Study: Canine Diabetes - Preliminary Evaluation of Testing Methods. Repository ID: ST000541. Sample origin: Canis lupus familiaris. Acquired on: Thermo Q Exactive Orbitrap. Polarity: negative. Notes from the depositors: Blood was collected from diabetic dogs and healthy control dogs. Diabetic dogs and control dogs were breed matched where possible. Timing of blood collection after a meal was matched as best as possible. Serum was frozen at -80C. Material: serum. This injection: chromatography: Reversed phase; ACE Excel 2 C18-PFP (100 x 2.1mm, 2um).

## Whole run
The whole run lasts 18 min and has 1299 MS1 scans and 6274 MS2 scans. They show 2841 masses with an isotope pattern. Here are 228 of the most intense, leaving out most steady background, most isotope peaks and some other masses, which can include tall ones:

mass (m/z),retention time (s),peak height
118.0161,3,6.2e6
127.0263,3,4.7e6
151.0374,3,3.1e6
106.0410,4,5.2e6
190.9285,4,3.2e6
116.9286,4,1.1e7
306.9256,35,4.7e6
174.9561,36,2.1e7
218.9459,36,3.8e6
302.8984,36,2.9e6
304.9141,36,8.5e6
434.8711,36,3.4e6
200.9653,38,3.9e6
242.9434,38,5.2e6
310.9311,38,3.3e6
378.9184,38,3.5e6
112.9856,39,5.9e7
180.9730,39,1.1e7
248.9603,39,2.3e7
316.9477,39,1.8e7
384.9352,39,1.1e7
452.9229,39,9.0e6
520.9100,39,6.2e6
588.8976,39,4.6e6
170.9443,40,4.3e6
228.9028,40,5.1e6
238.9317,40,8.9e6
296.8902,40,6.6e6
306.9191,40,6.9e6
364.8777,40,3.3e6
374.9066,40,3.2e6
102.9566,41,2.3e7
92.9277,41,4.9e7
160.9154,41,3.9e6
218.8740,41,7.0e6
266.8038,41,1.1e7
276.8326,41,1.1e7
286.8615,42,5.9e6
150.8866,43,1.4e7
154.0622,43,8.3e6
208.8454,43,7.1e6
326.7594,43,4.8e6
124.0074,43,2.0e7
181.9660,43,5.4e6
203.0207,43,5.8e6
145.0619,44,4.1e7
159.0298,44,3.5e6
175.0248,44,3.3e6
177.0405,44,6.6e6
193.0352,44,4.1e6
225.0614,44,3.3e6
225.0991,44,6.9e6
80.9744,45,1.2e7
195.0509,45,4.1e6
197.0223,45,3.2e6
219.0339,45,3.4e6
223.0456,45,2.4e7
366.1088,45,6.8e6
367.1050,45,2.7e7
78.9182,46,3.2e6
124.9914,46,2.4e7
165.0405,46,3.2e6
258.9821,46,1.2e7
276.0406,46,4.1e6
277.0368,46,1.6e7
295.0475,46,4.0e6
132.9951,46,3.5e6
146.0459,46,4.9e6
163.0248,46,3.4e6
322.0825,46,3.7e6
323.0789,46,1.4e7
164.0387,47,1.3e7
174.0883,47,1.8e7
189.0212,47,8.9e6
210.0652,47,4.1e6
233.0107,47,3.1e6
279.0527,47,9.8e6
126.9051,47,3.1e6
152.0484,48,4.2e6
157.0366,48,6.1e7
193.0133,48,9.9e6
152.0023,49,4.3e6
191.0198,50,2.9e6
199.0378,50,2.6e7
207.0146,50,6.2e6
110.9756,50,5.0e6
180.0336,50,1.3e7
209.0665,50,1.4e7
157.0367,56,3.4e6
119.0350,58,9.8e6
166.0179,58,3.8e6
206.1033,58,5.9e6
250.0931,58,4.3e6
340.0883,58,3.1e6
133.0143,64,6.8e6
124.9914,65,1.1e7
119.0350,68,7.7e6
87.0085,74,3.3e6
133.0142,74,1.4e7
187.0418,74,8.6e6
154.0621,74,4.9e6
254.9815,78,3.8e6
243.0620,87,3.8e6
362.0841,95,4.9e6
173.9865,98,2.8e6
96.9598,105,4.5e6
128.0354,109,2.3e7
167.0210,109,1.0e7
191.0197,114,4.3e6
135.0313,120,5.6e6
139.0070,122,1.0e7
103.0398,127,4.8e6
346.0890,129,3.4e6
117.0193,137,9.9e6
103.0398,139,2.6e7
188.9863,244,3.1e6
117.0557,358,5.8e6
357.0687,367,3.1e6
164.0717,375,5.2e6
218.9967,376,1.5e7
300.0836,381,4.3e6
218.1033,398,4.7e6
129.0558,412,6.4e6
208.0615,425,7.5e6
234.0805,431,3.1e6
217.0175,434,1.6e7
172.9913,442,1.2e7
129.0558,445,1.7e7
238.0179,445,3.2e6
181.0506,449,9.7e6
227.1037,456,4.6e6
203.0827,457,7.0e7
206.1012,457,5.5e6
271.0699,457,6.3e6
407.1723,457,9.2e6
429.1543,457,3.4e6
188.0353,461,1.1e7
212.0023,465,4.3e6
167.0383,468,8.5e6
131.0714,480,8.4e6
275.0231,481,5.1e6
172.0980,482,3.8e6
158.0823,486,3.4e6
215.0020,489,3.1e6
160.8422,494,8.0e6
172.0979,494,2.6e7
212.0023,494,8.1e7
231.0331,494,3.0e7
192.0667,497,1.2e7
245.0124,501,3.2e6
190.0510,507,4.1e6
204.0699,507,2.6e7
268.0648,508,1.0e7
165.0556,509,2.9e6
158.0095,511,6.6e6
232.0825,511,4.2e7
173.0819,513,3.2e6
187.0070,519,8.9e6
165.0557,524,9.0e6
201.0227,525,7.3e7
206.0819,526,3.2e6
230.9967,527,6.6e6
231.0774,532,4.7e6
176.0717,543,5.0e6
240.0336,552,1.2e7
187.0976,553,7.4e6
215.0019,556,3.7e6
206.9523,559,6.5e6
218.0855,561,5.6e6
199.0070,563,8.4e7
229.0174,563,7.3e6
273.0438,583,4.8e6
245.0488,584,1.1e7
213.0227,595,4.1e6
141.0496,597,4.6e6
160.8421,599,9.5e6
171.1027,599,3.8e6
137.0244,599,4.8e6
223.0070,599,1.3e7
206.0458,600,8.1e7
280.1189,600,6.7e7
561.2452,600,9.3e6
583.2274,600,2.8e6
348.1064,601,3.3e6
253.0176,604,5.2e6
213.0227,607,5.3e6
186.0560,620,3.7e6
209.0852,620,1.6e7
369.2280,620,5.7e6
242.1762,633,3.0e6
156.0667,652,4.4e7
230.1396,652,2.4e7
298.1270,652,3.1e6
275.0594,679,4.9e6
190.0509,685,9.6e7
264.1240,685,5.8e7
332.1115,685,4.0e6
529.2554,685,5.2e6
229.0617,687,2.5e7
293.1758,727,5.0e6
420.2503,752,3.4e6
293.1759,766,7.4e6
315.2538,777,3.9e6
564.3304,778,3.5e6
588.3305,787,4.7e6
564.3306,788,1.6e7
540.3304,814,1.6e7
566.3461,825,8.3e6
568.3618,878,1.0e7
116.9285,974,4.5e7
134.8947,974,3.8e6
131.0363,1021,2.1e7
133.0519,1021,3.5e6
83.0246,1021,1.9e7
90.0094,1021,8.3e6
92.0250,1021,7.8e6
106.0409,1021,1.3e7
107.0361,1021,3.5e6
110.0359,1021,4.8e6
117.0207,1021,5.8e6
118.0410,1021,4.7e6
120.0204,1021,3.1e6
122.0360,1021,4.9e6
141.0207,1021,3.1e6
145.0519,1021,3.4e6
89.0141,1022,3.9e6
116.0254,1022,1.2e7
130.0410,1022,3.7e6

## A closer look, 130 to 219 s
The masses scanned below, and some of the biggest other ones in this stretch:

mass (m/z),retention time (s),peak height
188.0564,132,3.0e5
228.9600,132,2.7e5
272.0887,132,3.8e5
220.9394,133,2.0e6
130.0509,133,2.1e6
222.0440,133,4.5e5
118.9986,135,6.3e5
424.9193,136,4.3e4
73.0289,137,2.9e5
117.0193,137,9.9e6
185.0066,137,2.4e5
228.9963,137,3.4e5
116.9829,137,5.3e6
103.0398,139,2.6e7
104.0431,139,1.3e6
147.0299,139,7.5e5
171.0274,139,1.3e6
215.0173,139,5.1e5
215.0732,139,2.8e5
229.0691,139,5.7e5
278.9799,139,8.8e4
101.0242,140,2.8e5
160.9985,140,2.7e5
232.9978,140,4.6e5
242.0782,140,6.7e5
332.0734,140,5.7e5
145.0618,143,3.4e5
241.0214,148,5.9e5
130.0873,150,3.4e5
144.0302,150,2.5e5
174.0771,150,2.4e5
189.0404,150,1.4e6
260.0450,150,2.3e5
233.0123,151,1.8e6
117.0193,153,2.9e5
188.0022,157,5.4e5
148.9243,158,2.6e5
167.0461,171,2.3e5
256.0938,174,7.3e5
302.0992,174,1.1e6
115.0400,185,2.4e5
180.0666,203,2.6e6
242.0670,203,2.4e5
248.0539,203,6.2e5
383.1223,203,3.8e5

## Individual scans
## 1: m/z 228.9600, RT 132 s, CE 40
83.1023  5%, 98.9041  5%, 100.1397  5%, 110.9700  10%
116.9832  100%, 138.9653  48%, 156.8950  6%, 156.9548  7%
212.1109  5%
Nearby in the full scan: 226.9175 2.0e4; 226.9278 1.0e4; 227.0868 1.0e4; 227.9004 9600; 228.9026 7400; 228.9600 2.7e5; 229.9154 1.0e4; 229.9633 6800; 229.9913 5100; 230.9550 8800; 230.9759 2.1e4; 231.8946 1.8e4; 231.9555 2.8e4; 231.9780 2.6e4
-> Reads as inorganic or metal-containing ion. (p = 0.80)

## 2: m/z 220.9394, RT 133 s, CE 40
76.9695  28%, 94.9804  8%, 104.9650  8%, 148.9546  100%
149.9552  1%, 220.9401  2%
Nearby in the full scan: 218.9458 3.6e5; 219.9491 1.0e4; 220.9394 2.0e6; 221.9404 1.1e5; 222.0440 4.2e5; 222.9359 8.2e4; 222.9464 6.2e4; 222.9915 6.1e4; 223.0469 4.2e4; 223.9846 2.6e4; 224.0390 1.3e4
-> Reads as inorganic or metal-containing ion. (p = 0.80)

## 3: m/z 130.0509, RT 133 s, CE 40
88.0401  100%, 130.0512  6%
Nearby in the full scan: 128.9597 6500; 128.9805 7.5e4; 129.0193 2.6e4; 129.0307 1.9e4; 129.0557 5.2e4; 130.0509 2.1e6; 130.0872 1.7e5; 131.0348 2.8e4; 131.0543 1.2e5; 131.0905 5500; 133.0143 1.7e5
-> [M-H]- of C5H9NO3, probably N-acetylalanine, CC(=O)NC(C)C(=O)O. (p = 0.73). Likely class: Carboxylic acids and derivatives. This scan alone may not settle the call.
Chance of each structure for C5H9NO3 [M-H]-: N-acetylalanine, CC(=O)NC(C)C(=O)O: 73%; not listed: 27%
Peak assignments: 88.0401 = C3H6NO2- (loss of C2H2O); 130.0512 = C5H8NO3- (precursor)

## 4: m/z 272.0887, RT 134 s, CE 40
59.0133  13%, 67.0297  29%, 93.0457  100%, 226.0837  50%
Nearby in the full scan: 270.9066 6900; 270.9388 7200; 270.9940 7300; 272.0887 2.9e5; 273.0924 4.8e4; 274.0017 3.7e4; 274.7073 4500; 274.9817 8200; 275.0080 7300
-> Composition C10H14N3O6-; not identified further. (p = 1.00).
Peak assignments: 59.0133 = C2H3O2-; 67.0297 = C3H3N2-; 93.0457 = C5H5N2- (loss of C5H9NO6); 226.0837 = C9H12N3O4- (loss of CH2O2)

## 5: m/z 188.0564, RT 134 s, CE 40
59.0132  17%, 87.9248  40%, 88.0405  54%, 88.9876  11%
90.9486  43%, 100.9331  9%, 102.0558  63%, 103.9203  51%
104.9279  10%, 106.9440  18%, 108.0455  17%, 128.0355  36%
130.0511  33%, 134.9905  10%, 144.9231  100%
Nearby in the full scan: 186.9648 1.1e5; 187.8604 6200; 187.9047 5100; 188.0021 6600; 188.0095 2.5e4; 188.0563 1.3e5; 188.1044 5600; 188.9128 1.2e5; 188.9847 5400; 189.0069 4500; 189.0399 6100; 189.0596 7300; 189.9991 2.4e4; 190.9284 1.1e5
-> Composition C7H10NO5-; not identified further. Much of the strong signal is not assigned to this ion.

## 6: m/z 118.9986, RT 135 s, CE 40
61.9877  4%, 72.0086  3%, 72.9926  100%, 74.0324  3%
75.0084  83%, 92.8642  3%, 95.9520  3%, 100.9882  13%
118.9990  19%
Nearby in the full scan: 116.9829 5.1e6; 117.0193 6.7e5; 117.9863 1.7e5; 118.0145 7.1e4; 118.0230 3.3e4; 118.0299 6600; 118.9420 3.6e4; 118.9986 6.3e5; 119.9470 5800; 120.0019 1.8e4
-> Composition C3H3O5-; not identified further. (p = 1.00).
Peak assignments: 72.9926 = C2HO3- (loss of CH2O2); 75.0084 = C2H3O3- (loss of CO2); 100.9882 = C3HO4- (loss of H2O); 118.9990 = C3H3O5- (precursor)

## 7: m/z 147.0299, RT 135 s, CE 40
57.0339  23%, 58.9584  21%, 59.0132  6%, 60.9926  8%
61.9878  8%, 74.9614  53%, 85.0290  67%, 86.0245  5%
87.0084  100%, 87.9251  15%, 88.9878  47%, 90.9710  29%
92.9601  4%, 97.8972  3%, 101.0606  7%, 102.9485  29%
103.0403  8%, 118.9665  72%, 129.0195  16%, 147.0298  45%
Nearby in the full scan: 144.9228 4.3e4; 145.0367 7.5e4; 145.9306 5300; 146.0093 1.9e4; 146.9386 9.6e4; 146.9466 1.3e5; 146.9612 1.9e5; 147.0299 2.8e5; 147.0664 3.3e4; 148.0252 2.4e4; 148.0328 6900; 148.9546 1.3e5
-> Composition C5H7O5-; not identified further. (p = 1.00).
Peak assignments: 57.0339 = C3H5O- (loss of C2H2O4); 59.0132 = C2H3O2- (loss of C3H4O3); 60.9926 = CHO3- (loss of C4H6O2); 85.0290 = C4H5O2- (loss of CH2O3); 87.0084 = C3H3O3- (loss of C2H4O2); 88.9878 = C2HO4- (loss of C3H6O); 103.0403 = C4H7O3- (loss of CO2); 129.0195 = C5H5O4- (loss of H2O); 147.0298 = C5H7O5- (precursor)

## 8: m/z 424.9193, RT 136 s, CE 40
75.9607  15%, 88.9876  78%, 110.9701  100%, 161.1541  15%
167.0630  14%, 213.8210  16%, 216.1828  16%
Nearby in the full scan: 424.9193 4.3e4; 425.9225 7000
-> Reads as inorganic or metal-containing ion. (p = 0.65)

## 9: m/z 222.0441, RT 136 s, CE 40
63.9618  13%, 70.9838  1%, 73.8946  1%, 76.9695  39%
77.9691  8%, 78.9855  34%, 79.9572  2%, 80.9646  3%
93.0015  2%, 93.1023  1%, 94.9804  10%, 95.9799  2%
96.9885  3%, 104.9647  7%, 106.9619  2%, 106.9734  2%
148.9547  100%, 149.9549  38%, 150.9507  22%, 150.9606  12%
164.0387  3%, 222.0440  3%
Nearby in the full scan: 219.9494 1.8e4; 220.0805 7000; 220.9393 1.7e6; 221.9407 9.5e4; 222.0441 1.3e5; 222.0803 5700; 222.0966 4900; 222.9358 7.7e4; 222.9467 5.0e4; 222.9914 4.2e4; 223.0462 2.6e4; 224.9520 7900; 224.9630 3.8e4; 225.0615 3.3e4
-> Ion formula probably C7H12NO5S-. (p = 0.56).
Peak assignments: 76.9695 = CHO2S- (loss of C6H11NO3); 78.9855 = CH3O2S- (loss of C6H9NO3); 94.9804 = CH3O3S- (loss of C6H9NO2); 104.9647 = C2HO3S- (loss of C5H11NO2); 148.9547 = C3HO5S- (loss of C4H11N); 222.0440 = C7H12NO5S- (precursor)

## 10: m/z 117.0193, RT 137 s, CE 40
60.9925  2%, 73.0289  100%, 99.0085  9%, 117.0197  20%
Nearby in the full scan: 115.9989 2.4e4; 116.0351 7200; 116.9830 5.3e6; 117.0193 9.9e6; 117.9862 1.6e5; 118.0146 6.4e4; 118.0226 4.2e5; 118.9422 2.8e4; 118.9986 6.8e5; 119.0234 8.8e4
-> Composition C4H5O4-; not identified further. (p = 1.00).
Peak assignments: 73.0289 = C3H5O2- (loss of CO2); 99.0085 = C4H3O3- (loss of H2O); 117.0197 = C4H5O4- (precursor)

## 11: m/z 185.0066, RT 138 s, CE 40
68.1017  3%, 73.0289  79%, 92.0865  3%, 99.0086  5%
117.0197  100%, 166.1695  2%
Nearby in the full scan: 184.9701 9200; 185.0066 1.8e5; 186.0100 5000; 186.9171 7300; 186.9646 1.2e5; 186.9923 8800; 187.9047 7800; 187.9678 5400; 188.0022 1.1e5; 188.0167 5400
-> Composition C5H6NaO6-; not identified further. Another ion of the same compound would help confirm this. (p = 0.93).
Peak assignments: 73.0289 = C3H5O2- (loss of C2HNaO4); 99.0086 = C4H3O3- (loss of CH3NaO3); 117.0197 = C4H5O4- (loss of CHNaO2)

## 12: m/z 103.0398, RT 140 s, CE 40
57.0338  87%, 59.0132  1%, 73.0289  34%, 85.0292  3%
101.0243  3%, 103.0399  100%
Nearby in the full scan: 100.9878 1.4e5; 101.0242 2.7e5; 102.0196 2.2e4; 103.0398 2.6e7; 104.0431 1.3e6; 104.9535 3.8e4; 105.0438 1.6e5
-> Composition C4H7O3-; not identified further. (p = 1.00).
Peak assignments: 57.0338 = C3H5O- (loss of CH2O2); 73.0289 = C3H5O2- (loss of CH2O); 103.0399 = C4H7O3- (precursor)

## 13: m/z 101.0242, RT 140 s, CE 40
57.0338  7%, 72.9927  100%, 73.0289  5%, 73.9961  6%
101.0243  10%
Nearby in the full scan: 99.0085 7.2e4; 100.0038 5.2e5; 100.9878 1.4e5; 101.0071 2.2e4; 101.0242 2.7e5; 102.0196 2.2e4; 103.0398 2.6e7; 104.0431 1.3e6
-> Appears at about the same time as scan 7, and together they fit one molecule, C4H6O3, as [M+HCOO]- there and [M-H]- here. So this ion is probably C4H5O3-.
Peak assignments: 57.0338 = C3H5O- (loss of CO2); 72.9927 = C2HO3- (loss of C2H4); 73.0289 = C3H5O2- (loss of CO); 101.0243 = C4H5O3- (precursor)

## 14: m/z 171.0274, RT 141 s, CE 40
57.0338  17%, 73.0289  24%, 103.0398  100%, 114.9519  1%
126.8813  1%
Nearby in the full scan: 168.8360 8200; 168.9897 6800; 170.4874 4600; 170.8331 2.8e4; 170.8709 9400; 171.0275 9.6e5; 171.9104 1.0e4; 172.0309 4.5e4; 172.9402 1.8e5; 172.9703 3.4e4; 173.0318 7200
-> Elutes with scan 12, and together they fit one molecule, C4H8O3, as [M-H]- there and [M-H+HCOONa]- here. The ion is then C5H8NaO5-.
Peak assignments: 57.0338 = C3H5O- (loss of C2H3NaO4); 73.0289 = C3H5O2- (loss of C2H3NaO3); 103.0398 = C4H7O3- (loss of CHNaO2)

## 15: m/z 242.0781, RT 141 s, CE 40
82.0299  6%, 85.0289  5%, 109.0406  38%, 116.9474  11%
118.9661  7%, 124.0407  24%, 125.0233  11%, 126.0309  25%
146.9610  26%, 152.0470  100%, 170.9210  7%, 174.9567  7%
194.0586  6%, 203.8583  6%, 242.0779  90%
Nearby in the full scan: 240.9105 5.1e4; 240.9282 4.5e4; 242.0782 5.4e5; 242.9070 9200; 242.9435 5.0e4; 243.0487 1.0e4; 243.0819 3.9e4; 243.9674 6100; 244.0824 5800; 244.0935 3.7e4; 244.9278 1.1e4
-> Ion C9H12N3O5-, likely [M-H]- of C9H13N3O5; structure open. (p = 1.00). Likely class: Pyrimidine nucleosides.
Chance of each structure for C9H13N3O5 [M-H]-: Nc1cn(C2CC(O)C(CO)O2)c(=O)[nH]c1=O: 21%; not listed: 79%
Peak assignments: 82.0299 = C4H4NO- (loss of C5H8N2O4); 85.0289 = C4H5O2- (loss of C5H7N3O3); 109.0406 = C5H5N2O- (loss of C4H7NO4); 124.0407 = C6H6NO2- (loss of C3H6N2O3); 125.0233 = C4H3N3O2-•; 126.0309 = C4H4N3O2- (loss of C5H8O3); 152.0470 = C6H6N3O2- (loss of C3H6O3); 242.0779 = C9H12N3O5- (precursor)

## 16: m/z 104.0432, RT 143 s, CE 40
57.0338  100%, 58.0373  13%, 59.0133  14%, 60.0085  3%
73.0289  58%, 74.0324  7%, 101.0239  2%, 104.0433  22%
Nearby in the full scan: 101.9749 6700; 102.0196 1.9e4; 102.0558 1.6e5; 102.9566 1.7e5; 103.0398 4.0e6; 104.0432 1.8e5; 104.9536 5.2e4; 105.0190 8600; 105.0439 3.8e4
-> Ion formula probably C4H7O3-. The selected precursor is its M+1 isotope peak. (p = 0.76)

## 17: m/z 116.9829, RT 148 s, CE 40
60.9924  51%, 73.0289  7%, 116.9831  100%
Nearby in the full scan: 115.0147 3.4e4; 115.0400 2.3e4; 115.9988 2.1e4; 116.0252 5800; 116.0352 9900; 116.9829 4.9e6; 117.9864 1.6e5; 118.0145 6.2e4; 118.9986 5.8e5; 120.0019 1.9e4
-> Composition C3HO5-; not identified further. (p = 0.99). Likely class: Carboxylic acids and derivatives. May be an in-source fragment.
Peak assignments: 60.9924 = CHO3- (loss of C2O2); 116.9831 = C3HO5- (precursor)

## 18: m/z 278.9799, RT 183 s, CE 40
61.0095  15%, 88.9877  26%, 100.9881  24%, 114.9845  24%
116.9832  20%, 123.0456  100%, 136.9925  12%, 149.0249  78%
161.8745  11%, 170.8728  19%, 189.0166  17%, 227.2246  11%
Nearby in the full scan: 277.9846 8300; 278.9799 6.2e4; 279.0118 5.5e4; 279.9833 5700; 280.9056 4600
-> Reads as inorganic or metal-containing ion. This scan alone may not settle the call. (p = 0.78)

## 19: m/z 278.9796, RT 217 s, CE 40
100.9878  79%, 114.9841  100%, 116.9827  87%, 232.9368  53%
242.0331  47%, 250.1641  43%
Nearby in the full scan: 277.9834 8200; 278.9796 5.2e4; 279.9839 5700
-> Reads as inorganic or metal-containing ion. This scan alone may not settle the call. (p = 0.78)

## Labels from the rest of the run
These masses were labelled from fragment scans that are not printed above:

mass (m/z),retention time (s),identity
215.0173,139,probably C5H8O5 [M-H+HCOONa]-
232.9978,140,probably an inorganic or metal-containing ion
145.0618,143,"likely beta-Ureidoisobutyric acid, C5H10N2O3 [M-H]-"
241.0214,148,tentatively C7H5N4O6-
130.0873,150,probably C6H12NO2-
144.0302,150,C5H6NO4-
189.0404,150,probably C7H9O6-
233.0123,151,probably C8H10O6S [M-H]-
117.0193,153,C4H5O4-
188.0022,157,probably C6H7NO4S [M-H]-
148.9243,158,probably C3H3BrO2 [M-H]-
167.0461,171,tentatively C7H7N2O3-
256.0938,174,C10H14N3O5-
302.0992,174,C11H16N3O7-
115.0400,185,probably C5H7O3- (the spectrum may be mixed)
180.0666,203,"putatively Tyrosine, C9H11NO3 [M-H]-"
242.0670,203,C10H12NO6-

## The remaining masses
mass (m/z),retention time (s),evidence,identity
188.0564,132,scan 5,probably C7H10NO5- (the spectrum may be mixed)
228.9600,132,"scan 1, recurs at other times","probably an inorganic or metal-containing ion (perhaps background, or a peak's tail)"
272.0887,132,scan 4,C10H14N3O6-
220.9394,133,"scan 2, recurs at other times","probably an inorganic or metal-containing ion (perhaps background, or a peak's tail)"
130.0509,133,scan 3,"likely N-acetylalanine, C5H9NO3 [M-H]-"
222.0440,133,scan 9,tentatively C7H12NO5S-
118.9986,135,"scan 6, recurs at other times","C3H3O5- (perhaps background, or a peak's tail)"
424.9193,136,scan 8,probably an inorganic or metal-containing ion
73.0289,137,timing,probably an in-source fragment of the molecule that gives 185.0066 (C5H6NaO6-)
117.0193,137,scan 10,C4H5O4-
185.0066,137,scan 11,probably C5H6NaO6-
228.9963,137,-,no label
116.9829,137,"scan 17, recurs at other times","C3HO5- (perhaps background, or a peak's tail)"
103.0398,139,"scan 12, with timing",probably [M-H]- of the molecule that gives 171.0274 (C4H8O3)
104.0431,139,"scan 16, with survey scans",probably an isotope peak of 103.0398
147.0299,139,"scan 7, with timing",probably [M-H]- of the molecule that gives 215.0173 (C5H8O5)
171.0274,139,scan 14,probably C4H8O3 [M-H+HCOONa]-
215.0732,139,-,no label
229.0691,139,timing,probably [2M+Na-2H]- of the molecule that gives 171.0274 (C4H8O3)
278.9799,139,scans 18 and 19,probably an inorganic or metal-containing ion
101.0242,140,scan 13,tentatively C4H5O3-
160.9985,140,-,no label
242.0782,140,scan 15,probably C9H13N3O5 [M-H]-
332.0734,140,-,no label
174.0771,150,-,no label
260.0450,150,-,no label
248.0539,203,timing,probably [M-H+HCOONa]- of the molecule that gives 180.0666 (putatively Tyrosine)
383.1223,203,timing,probably [2M+Na-2H]- of the molecule that gives 180.0666 (putatively Tyrosine)

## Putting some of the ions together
- At 139 s, 3 masses probably come from one molecule, C4H8O3: 171.0274 [M-H+HCOONa]-, 103.0398 [M-H]- and 229.0691 [2M+Na-2H]-.
- At 139 s, 2 masses probably come from one molecule, C5H8O5: 215.0173 [M-H+HCOONa]- and 147.0299 [M-H]-.
- At 203 s, 3 masses probably come from one molecule, putatively Tyrosine (C9H11NO3): 180.0666 [M-H]-, 248.0539 [M-H+HCOONa]- and 383.1223 [2M+Na-2H]-.